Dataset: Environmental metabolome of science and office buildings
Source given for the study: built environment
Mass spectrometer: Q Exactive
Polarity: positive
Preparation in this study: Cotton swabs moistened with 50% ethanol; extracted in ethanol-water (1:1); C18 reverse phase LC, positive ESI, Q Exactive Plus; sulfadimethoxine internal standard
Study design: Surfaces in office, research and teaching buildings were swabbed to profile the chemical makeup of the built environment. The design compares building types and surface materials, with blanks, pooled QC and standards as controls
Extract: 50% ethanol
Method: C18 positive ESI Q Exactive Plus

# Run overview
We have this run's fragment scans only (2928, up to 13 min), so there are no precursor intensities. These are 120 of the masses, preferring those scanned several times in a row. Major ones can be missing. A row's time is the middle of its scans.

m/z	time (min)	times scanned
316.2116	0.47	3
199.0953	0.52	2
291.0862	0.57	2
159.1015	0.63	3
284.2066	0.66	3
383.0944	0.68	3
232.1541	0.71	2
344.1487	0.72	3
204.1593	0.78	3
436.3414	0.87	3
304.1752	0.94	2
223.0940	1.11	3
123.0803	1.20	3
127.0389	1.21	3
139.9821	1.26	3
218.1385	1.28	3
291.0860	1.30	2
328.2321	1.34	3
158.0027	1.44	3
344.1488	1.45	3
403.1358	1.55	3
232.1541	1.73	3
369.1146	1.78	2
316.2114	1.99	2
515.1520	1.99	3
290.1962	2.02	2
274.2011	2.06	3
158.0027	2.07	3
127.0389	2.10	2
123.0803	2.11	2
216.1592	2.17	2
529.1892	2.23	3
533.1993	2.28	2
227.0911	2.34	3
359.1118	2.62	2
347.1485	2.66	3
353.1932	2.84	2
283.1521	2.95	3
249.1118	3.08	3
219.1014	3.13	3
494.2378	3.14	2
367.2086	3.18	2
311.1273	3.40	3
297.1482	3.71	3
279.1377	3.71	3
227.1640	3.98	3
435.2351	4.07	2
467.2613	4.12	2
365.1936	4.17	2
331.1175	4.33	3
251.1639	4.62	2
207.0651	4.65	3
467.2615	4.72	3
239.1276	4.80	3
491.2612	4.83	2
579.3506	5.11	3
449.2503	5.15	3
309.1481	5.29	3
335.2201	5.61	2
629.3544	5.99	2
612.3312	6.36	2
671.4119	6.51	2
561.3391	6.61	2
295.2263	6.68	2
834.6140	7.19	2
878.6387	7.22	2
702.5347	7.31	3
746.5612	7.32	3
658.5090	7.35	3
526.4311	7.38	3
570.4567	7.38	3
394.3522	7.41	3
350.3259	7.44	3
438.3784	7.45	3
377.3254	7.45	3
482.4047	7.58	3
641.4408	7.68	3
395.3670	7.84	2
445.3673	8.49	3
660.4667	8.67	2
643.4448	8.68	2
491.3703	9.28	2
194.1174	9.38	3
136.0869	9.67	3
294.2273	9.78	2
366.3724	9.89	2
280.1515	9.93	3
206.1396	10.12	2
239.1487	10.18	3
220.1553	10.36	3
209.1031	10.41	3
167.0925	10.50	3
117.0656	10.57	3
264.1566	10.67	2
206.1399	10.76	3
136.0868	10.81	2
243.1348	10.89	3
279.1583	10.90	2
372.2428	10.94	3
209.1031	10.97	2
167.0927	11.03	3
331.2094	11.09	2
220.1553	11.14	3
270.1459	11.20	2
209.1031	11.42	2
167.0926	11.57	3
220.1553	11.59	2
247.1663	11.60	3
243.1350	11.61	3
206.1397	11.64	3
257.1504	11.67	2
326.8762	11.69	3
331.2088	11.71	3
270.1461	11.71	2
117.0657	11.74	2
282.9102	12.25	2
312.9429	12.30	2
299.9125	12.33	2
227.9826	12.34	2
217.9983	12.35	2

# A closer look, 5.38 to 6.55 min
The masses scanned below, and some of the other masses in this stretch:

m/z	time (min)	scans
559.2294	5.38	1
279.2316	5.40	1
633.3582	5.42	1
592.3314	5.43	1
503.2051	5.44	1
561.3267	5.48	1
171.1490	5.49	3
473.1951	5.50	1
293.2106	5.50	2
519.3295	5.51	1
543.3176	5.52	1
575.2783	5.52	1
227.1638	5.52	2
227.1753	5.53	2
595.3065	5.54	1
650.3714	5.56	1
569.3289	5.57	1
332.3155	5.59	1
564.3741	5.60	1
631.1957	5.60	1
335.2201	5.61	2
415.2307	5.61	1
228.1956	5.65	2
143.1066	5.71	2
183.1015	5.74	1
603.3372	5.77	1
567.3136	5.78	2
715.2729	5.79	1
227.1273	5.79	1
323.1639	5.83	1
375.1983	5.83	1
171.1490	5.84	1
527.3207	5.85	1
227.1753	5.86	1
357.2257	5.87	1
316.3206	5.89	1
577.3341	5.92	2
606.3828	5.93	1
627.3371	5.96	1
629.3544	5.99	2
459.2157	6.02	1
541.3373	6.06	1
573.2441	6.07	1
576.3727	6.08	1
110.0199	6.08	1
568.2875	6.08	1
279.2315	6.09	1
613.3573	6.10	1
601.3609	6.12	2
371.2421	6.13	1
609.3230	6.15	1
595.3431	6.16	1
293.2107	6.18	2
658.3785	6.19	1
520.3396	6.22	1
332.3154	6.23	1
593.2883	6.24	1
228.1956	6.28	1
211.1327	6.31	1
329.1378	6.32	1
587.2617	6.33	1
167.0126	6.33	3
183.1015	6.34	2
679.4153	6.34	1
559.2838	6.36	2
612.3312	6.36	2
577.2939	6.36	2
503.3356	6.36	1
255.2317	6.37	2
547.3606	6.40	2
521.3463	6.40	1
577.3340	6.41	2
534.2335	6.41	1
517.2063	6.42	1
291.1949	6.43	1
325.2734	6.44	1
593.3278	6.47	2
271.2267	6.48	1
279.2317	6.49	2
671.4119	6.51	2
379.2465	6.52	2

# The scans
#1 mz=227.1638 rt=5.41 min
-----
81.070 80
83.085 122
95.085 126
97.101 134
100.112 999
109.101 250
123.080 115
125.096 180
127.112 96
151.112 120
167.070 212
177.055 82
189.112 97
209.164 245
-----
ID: C13H23O3+; most likely C13H22O3 as [M+H]+. No structure assigned.

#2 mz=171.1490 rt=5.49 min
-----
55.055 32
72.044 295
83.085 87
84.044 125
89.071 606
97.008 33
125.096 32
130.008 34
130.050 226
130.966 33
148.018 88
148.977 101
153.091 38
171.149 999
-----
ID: C9H19N2O+; most likely C9H18N2O as [M+H]+. No structure assigned.
Structure candidates for C9H18N2O [M+H]+, most likely first:
  3-Cyclohexyl-1,1-dimethylurea, CN(C)C(=O)NC1CCCCC1 (0.14)
  none of these (0.86)
Assigned peaks:
  55.055 C4H7+ (C5H12N2O lost)
  72.044 C3H6NO+ (C6H13N lost)
  83.085 C6H11+ (C3H8N2O lost)
  84.044 C4H6NO+ (C5H13N lost)
  89.071 C3H9N2O+ (C6H10 lost)
  125.096 C8H13O+ (CH6N2 lost)
  171.149 C9H19N2O+ precursor

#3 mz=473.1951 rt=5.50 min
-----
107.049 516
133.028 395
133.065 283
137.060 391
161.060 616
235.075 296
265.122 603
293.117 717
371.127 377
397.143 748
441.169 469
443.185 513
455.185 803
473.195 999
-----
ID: Tentative composition C29H29O6+.
Assigned peaks:
  107.049 C7H7O+
  133.028 C8H5O2+
  133.065 C9H9O+
  137.060 C8H9O2+
  161.060 C10H9O2+
  235.075 C16H11O2+
  265.122 C18H17O2+
  293.117 C19H17O3+ (C10H12O3 lost)
  371.127 C24H19O4+ (C5H10O2 lost)
  397.143 C26H21O4+ (C3H8O2 lost)
  441.169 C28H25O5+ (CH4O lost)
  443.185 C28H27O5+ (CH2O lost)
  455.185 C29H27O5+ (H2O lost)
  473.195 C29H29O6+ precursor

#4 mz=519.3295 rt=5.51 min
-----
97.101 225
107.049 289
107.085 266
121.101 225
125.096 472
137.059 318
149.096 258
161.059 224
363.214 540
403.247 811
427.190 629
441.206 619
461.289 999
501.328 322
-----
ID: Small ions: 149.096 C10H13O+, 125.096 C8H13O+, 121.101 C9H13+, 107.085 C8H11+, 107.049 C7H7O+, 97.101 C7H13+. No formula scored well. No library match.

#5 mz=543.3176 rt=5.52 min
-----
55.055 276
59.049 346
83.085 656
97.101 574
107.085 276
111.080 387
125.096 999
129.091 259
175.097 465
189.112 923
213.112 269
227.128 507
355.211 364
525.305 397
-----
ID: Small ions: 129.091 C7H13O2+, 125.096 C8H13O+, 111.080 C7H11O+, 107.085 C8H11+, 97.101 C7H13+, 83.085 C6H11+, 59.049 C3H7O+, 55.055 C4H7+. Tentative formulas, best first: C28H47O10+ 0.49; C29H43N4O6+ 0.36. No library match.

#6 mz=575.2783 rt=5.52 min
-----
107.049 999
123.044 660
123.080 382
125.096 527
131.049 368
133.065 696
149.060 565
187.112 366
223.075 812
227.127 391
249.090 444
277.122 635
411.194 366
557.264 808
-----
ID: Small ions: 125.096 C8H13O+, 123.080 C8H11O+, 123.044 C7H7O2+, 107.049 C7H7O+. No formula scored well. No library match.

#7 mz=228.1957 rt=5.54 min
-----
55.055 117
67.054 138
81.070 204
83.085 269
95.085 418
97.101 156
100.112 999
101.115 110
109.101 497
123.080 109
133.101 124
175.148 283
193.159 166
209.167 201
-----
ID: Composition C13H26NO2+; not identified further.
Assigned peaks:
  55.055 C4H7+ (C9H19NO2 lost)
  67.054 C5H7+ (C8H19NO2 lost)
  81.070 C6H9+ (C7H17NO2 lost)
  83.085 C6H11+ (C7H15NO2 lost)
  95.085 C7H11+ (C6H15NO2 lost)
  97.101 C7H13+ (C6H13NO2 lost)
  100.112 C6H14N+ (C7H12O2 lost)
  109.101 C8H13+ (C5H13NO2 lost)
  123.080 C8H11O+
  133.101 C10H13+
  175.148 C13H19+ (2 H2O + NH3 lost)
  193.159 C13H21O+ (H2O + NH3 lost)

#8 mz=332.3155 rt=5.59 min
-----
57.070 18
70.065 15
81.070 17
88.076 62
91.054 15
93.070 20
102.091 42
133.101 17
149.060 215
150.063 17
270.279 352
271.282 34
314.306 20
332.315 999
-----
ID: Tentative composition C19H42NO3+.
Assigned peaks:
  57.070 C4H9+
  81.070 C6H9+
  91.054 C7H7+
  93.070 C7H9+
  133.101 C10H13+
  270.279 C17H36NO+ (C2H6O2 lost)
  314.306 C19H40NO2+ (H2O lost)
  332.315 C19H42NO3+ precursor

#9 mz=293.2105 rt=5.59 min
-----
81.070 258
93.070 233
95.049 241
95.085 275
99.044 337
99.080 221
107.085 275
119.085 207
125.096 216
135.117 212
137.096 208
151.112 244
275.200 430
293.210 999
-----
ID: Composition C18H29O3+; not identified further. Likely class: Fatty Acyls.
Assigned peaks:
  81.070 C6H9+
  93.070 C7H9+
  95.049 C6H7O+ (C12H22O2 lost)
  95.085 C7H11+ (C11H18O3 lost)
  99.044 C5H7O2+ (C13H22O lost)
  99.080 C6H11O+ (C12H18O2 lost)
  107.085 C8H11+ (C10H18O3 lost)
  119.085 C9H11+ (C9H18O3 lost)
  125.096 C8H13O+ (C10H16O2 lost)
  135.117 C10H15+ (C8H14O3 lost)
  137.096 C9H13O+ (C9H16O2 lost)
  151.112 C10H15O+ (C8H14O2 lost)
  275.200 C18H27O2+ (H2O lost)
  293.210 C18H29O3+ precursor

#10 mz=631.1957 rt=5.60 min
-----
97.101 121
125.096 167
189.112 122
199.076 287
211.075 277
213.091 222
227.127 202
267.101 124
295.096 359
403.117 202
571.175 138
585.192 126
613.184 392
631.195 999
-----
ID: Best formula C38H30O9 as [M+H]+; not identified further.
Assigned peaks:
  97.101 C7H13+
  125.096 C8H13O+
  199.076 C13H11O2+
  211.075 C14H11O2+
  213.091 C14H13O2+
  267.101 C17H15O3+
  295.096 C18H15O4+
  403.117 C24H19O6+
  571.175 C36H27O7+ (C2H4O2 lost)
  585.192 C37H29O7+ (CH2O2 lost)
  613.184 C38H29O8+ (H2O lost)
  631.195 C38H31O9+ precursor

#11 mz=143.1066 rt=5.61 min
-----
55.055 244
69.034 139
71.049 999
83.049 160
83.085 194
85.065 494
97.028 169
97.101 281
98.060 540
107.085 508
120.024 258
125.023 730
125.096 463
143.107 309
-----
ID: Composition C8H15O2+; not identified further.
Assigned peaks:
  55.055 C4H7+ (C4H8O2 lost)
  69.034 C4H5O+ (C4H10O lost)
  71.049 C4H7O+ (C4H8O lost)
  83.049 C5H7O+ (C3H8O lost)
  83.085 C6H11+ (C2H4O2 lost)
  85.065 C5H9O+ (C3H6O lost)
  97.101 C7H13+ (CH2O2 lost)
  107.085 C8H11+ (2 H2O lost)
  125.096 C8H13O+ (H2O lost)
  143.107 C8H15O2+ precursor

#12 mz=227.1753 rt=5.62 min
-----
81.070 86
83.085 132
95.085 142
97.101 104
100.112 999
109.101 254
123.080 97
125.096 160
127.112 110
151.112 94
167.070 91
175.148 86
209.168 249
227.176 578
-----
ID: Composition C12H23N2O2+; not identified further.
Assigned peaks:
  81.070 C6H9+ (C6H14N2O2 lost)
  83.085 C6H11+ (C6H12N2O2 lost)
  95.085 C7H11+ (C5H12N2O2 lost)
  97.101 C7H13+ (C5H10N2O2 lost)
  100.112 C6H14N+ (C6H9NO2 lost)
  109.101 C8H13+ (C4H10N2O2 lost)
  123.080 C8H11O+ (C4H12N2O lost)
  125.096 C8H13O+ (C4H10N2O lost)
  127.112 C8H15O+ (C4H8N2O lost)
  151.112 C10H15O+ (C2H8N2O lost)
  227.176 C12H23N2O2+ precursor

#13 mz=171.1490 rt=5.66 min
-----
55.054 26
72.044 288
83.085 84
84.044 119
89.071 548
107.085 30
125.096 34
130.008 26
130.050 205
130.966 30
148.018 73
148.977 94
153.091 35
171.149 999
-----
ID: C9H19N2O+; most likely C9H18N2O as [M+H]+. No structure assigned.
Structure candidates for C9H18N2O [M+H]+, most likely first:
  3-Cyclohexyl-1,1-dimethylurea, CN(C)C(=O)NC1CCCCC1 (0.14)
  none of these (0.86)
Assigned peaks:
  55.054 C4H7+ (C5H12N2O lost)
  72.044 C3H6NO+ (C6H13N lost)
  83.085 C6H11+ (C3H8N2O lost)
  84.044 C4H6NO+ (C5H13N lost)
  89.071 C3H9N2O+ (C6H10 lost)
  107.085 C8H11+
  125.096 C8H13O+ (CH6N2 lost)
  171.149 C9H19N2O+ precursor

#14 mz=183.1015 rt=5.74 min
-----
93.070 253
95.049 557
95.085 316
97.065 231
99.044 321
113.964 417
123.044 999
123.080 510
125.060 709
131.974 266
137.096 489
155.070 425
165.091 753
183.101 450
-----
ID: Composition C10H15O3+; not identified further.
Assigned peaks:
  93.070 C7H9+ (C3H6O3 lost)
  95.049 C6H7O+ (C4H8O2 lost)
  95.085 C7H11+ (C3H4O3 lost)
  97.065 C6H9O+ (C4H6O2 lost)
  99.044 C5H7O2+ (C5H8O lost)
  123.044 C7H7O2+ (C3H8O lost)
  123.080 C8H11O+ (C2H4O2 lost)
  125.060 C7H9O2+ (C3H6O lost)
  137.096 C9H13O+ (CH2O2 lost)
  155.070 C8H11O3+ (C2H4 lost)
  165.091 C10H13O2+ (H2O lost)
  183.101 C10H15O3+ precursor

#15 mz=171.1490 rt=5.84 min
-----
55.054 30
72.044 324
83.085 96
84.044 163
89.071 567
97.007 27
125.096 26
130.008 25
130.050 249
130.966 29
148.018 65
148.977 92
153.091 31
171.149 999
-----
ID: C9H19N2O+; most likely C9H18N2O as [M+H]+. No structure assigned.
Structure candidates for C9H18N2O [M+H]+, most likely first:
  3-Cyclohexyl-1,1-dimethylurea, CN(C)C(=O)NC1CCCCC1 (0.14)
  none of these (0.86)
Assigned peaks:
  55.054 C4H7+ (C5H12N2O lost)
  72.044 C3H6NO+ (C6H13N lost)
  83.085 C6H11+ (C3H8N2O lost)
  84.044 C4H6NO+ (C5H13N lost)
  89.071 C3H9N2O+ (C6H10 lost)
  125.096 C8H13O+ (CH6N2 lost)
  171.149 C9H19N2O+ precursor

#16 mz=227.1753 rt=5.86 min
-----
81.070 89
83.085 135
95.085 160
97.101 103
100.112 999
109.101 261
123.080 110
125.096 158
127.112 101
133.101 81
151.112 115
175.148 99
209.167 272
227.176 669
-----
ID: Composition C12H23N2O2+; not identified further.
Assigned peaks:
  81.070 C6H9+ (C6H14N2O2 lost)
  83.085 C6H11+ (C6H12N2O2 lost)
  95.085 C7H11+ (C5H12N2O2 lost)
  97.101 C7H13+ (C5H10N2O2 lost)
  100.112 C6H14N+ (C6H9NO2 lost)
  109.101 C8H13+ (C4H10N2O2 lost)
  123.080 C8H11O+ (C4H12N2O lost)
  125.096 C8H13O+ (C4H10N2O lost)
  127.112 C8H15O+ (C4H8N2O lost)
  133.101 C10H13+
  151.112 C10H15O+ (C2H8N2O lost)
  227.176 C12H23N2O2+ precursor

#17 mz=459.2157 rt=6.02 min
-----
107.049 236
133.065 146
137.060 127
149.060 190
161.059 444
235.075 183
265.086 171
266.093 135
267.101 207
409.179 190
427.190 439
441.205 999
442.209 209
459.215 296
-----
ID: Precursor loses H2O to 441.205, CH4O to 427.190. Tentative formulas, best first: C29H31O5+ 0.88; C21H35N2O7S+ 0.10. Assuming C29H31O5+: assigned product ions: 441.205 C29H29O4+, 427.190 C28H27O4+, 409.179 C28H25O3+, 267.101 C17H15O3+, 265.086 C17H13O3+, 235.075 C16H11O2+, 161.059 C10H9O2+, 149.060 C9H9O2+, 137.060 C8H9O2+, 133.065 C9H9O+, 107.049 C7H7O+. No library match.

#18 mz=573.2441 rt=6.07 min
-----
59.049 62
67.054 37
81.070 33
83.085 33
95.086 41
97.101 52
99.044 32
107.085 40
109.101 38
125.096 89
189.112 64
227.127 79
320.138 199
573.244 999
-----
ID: Small ions: 125.096 C8H13O+, 109.101 C8H13+, 107.085 C8H11+, 99.044 C5H7O2+, 97.101 C7H13+, 95.086 C7H11+, 83.085 C6H11+, 81.070 C6H9+, 67.054 C5H7+, 59.049 C3H7O+. Tentative formulas, best first: C27H42O11P+ 0.15. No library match.

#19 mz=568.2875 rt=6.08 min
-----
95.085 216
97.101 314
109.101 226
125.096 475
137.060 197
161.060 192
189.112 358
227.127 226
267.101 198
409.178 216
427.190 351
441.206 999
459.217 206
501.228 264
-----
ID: Small ions: 137.060 C8H9O2+, 125.096 C8H13O+, 109.101 C8H13+, 97.101 C7H13+, 95.085 C7H11+. No formula scored well. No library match.

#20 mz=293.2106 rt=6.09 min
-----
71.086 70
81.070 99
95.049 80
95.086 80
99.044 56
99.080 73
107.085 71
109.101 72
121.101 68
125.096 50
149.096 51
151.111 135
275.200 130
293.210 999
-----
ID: Composition C18H29O3+; not identified further.
Assigned peaks:
  71.086 C5H11+
  81.070 C6H9+
  95.049 C6H7O+ (C12H22O2 lost)
  95.086 C7H11+ (C11H18O3 lost)
  99.044 C5H7O2+ (C13H22O lost)
  99.080 C6H11O+ (C12H18O2 lost)
  107.085 C8H11+ (C10H18O3 lost)
  109.101 C8H13+ (C10H16O3 lost)
  121.101 C9H13+ (C9H16O3 lost)
  125.096 C8H13O+ (C10H16O2 lost)
  149.096 C10H13O+ (C8H16O2 lost)
  151.111 C10H15O+ (C8H14O2 lost)
  275.200 C18H27O2+ (H2O lost)
  293.210 C18H29O3+ precursor

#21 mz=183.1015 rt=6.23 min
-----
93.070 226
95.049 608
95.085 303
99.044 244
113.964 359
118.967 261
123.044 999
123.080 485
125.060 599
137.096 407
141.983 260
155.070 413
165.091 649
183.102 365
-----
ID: C10H15O3+; most likely C10H14O3 as [M+H]+. No structure assigned.
Assigned peaks:
  93.070 C7H9+ (C3H6O3 lost)
  95.049 C6H7O+ (C4H8O2 lost)
  95.085 C7H11+ (C3H4O3 lost)
  99.044 C5H7O2+ (C5H8O lost)
  123.044 C7H7O2+ (C3H8O lost)
  123.080 C8H11O+ (C2H4O2 lost)
  125.060 C7H9O2+ (C3H6O lost)
  137.096 C9H13O+ (CH2O2 lost)
  155.070 C8H11O3+ (C2H4 lost)
  165.091 C10H13O2+ (H2O lost)
  183.102 C10H15O3+ precursor

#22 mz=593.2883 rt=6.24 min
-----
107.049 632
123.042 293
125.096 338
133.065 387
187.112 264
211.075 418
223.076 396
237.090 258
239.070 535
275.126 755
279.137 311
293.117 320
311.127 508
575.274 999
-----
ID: Tentative composition C38H41O6+.
Assigned peaks:
  107.049 C7H7O+
  125.096 C8H13O+
  133.065 C9H9O+
  187.112 C13H15O+
  211.075 C14H11O2+
  223.076 C15H11O2+
  237.090 C16H13O2+
  239.070 C15H11O3+
  279.137 C19H19O2+
  293.117 C19H17O3+
  311.127 C19H19O4+

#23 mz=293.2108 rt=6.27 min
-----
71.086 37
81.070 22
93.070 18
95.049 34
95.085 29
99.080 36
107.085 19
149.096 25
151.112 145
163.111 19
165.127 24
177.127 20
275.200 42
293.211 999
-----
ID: Composition C18H29O3+; not identified further.
Assigned peaks:
  71.086 C5H11+
  81.070 C6H9+
  93.070 C7H9+
  95.049 C6H7O+ (C12H22O2 lost)
  95.085 C7H11+ (C11H18O3 lost)
  99.080 C6H11O+ (C12H18O2 lost)
  107.085 C8H11+ (C10H18O3 lost)
  149.096 C10H13O+ (C8H16O2 lost)
  151.112 C10H15O+ (C8H14O2 lost)
  163.111 C11H15O+ (C7H14O2 lost)
  165.127 C11H17O+ (C7H12O2 lost)
  177.127 C12H17O+ (C6H12O2 lost)
  275.200 C18H27O2+ (H2O lost)
  293.211 C18H29O3+ precursor

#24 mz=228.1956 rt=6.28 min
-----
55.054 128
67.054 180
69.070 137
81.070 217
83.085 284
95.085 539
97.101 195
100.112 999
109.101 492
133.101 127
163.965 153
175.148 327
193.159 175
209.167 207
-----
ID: Composition C13H26NO2+; not identified further.
Assigned peaks:
  55.054 C4H7+ (C9H19NO2 lost)
  67.054 C5H7+ (C8H19NO2 lost)
  69.070 C5H9+ (C8H17NO2 lost)
  81.070 C6H9+ (C7H17NO2 lost)
  83.085 C6H11+ (C7H15NO2 lost)
  95.085 C7H11+ (C6H15NO2 lost)
  97.101 C7H13+ (C6H13NO2 lost)
  100.112 C6H14N+ (C7H12O2 lost)
  109.101 C8H13+ (C5H13NO2 lost)
  133.101 C10H13+
  175.148 C13H19+ (2 H2O + NH3 lost)
  193.159 C13H21O+ (H2O + NH3 lost)

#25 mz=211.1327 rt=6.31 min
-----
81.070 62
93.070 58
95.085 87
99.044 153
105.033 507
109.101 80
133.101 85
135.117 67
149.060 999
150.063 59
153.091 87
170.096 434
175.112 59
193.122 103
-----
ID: C12H19O3+; most likely C12H18O3 as [M+H]+. No structure assigned.
Assigned peaks:
  81.070 C6H9+ (C6H10O3 lost)
  93.070 C7H9+ (C5H10O3 lost)
  95.085 C7H11+ (C5H8O3 lost)
  99.044 C5H7O2+ (C7H12O lost)
  105.033 C7H5O+
  109.101 C8H13+ (C4H6O3 lost)
  133.101 C10H13+ (C2H6O3 lost)
  135.117 C10H15+ (C2H4O3 lost)
  149.060 C9H9O2+
  153.091 C9H13O2+ (C3H6O lost)
  175.112 C12H15O+ (2 H2O lost)
  193.122 C12H17O2+ (H2O lost)

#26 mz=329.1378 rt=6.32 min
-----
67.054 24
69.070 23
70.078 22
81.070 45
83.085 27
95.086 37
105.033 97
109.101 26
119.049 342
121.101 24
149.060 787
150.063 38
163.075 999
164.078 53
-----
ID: Composition C19H21O5+; not identified further. Likely class: Benzene and substituted derivatives.
Assigned peaks:
  81.070 C6H9+
  105.033 C7H5O+
  119.049 C8H7O+
  149.060 C9H9O2+ (C10H12O3 lost)
  163.075 C10H11O2+ (C9H10O3 lost)

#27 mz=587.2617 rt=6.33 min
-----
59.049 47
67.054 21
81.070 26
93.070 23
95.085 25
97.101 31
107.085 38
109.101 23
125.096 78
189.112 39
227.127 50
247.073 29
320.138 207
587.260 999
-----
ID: Small ions: 125.096 C8H13O+, 109.101 C8H13+, 107.085 C8H11+, 97.101 C7H13+, 95.085 C7H11+, 93.070 C7H9+, 81.070 C6H9+, 67.054 C5H7+, 59.049 C3H7O+. Tentative formulas, best first: C28H44O11P+ 0.18. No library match.

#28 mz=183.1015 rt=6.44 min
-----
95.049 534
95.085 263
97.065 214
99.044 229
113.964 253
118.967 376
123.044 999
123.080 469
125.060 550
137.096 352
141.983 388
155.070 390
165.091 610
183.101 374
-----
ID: C10H15O3+; most likely C10H14O3 as [M+H]+. No structure assigned.
Assigned peaks:
  95.049 C6H7O+ (C4H8O2 lost)
  95.085 C7H11+ (C3H4O3 lost)
  97.065 C6H9O+ (C4H6O2 lost)
  99.044 C5H7O2+ (C5H8O lost)
  123.044 C7H7O2+ (C3H8O lost)
  123.080 C8H11O+ (C2H4O2 lost)
  125.060 C7H9O2+ (C3H6O lost)
  137.096 C9H13O+ (CH2O2 lost)
  155.070 C8H11O3+ (C2H4 lost)
  165.091 C10H13O2+ (H2O lost)
  183.101 C10H15O3+ precursor

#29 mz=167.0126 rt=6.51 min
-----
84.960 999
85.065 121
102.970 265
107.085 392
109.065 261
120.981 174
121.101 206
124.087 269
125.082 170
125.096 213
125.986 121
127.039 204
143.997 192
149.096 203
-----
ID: Likely calcium adduct ion: CaC5H7N2O2+.

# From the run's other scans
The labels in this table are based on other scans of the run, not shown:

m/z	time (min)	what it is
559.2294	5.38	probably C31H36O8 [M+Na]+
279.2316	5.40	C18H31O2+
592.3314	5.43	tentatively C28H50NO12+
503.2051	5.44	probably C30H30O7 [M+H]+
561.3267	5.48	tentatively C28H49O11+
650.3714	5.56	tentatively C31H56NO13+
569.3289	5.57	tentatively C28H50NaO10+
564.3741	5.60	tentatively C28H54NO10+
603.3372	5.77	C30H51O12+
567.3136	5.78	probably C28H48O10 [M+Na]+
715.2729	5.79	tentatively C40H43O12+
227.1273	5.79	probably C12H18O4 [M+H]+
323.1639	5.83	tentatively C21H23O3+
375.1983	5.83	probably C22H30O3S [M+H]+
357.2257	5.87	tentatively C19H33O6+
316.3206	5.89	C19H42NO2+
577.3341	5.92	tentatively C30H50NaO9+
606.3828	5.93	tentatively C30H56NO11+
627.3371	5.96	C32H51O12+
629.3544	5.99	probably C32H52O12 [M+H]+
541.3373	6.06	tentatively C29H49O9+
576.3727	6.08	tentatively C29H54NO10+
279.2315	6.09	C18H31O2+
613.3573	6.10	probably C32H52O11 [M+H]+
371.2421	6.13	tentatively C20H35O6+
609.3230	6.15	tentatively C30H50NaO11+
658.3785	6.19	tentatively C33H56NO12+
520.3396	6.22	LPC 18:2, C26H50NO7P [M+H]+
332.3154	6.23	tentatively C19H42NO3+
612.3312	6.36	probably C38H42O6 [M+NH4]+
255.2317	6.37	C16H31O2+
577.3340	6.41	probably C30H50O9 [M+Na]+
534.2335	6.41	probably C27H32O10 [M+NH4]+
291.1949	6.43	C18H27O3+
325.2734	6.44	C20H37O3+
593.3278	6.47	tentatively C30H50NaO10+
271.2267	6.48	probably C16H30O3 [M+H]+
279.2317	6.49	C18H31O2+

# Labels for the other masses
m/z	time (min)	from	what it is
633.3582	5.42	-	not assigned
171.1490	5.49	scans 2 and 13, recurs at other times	probably C9H18N2O [M+H]+ (perhaps background, or a peak's tail)
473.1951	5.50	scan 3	tentatively C29H29O6+
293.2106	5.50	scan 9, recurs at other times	C18H29O3+ (perhaps background, or a peak's tail)
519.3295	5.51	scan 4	not assigned
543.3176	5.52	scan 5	not assigned
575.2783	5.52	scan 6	not assigned
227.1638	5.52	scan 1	probably C13H22O3 [M+H]+
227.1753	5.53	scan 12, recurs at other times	C12H23N2O2+ (perhaps background, or a peak's tail)
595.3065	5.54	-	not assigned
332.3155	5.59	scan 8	tentatively C19H42NO3+
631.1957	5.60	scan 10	probably C38H30O9 [M+H]+
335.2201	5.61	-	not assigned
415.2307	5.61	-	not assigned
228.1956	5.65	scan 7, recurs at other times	C13H26NO2+ (perhaps background, or a peak's tail)
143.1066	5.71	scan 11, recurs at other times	C8H15O2+ (perhaps background, or a peak's tail)
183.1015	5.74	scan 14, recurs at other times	C10H15O3+ (perhaps background, or a peak's tail)
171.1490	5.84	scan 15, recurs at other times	probably C9H18N2O [M+H]+ (perhaps background, or a peak's tail)
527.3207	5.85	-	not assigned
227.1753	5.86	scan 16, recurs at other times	C12H23N2O2+ (perhaps background, or a peak's tail)
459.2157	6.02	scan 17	not assigned
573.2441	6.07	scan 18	not assigned
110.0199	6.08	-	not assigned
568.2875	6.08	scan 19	not assigned
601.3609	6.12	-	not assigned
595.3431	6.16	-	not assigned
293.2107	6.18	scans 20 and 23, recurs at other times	C18H29O3+ (perhaps background, or a peak's tail)
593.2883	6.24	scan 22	tentatively C38H41O6+
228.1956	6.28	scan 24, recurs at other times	C13H26NO2+ (perhaps background, or a peak's tail)
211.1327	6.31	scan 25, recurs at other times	probably C12H18O3 [M+H]+ (perhaps background, or a peak's tail)
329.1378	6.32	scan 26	C19H21O5+
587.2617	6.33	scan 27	not assigned
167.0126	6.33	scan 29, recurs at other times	probably a calcium adduct ion (perhaps background, or a peak's tail)
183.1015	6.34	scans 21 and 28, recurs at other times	probably C10H14O3 [M+H]+ (perhaps background, or a peak's tail)
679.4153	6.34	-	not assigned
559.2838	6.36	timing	probably [M+H-2H2O]+ of the molecule that gives 612.3312 (C38H42O6)
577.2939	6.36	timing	probably [M+H-H2O]+ of the molecule that gives 612.3312 (C38H42O6)
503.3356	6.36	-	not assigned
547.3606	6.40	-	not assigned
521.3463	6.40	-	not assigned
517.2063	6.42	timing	probably [M+H]+ of the molecule that gives 534.2335 (C27H32O10)
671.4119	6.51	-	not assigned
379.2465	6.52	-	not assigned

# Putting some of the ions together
- At 6.36 min, 3 masses probably come from one molecule, C38H42O6: 612.3312 [M+NH4]+, 577.2939 [M+H-H2O]+ and 559.2838 [M+H-2H2O]+.
- At 6.41 min, 2 masses probably come from one molecule, C27H32O10: 534.2335 [M+NH4]+ and 517.2063 [M+H]+.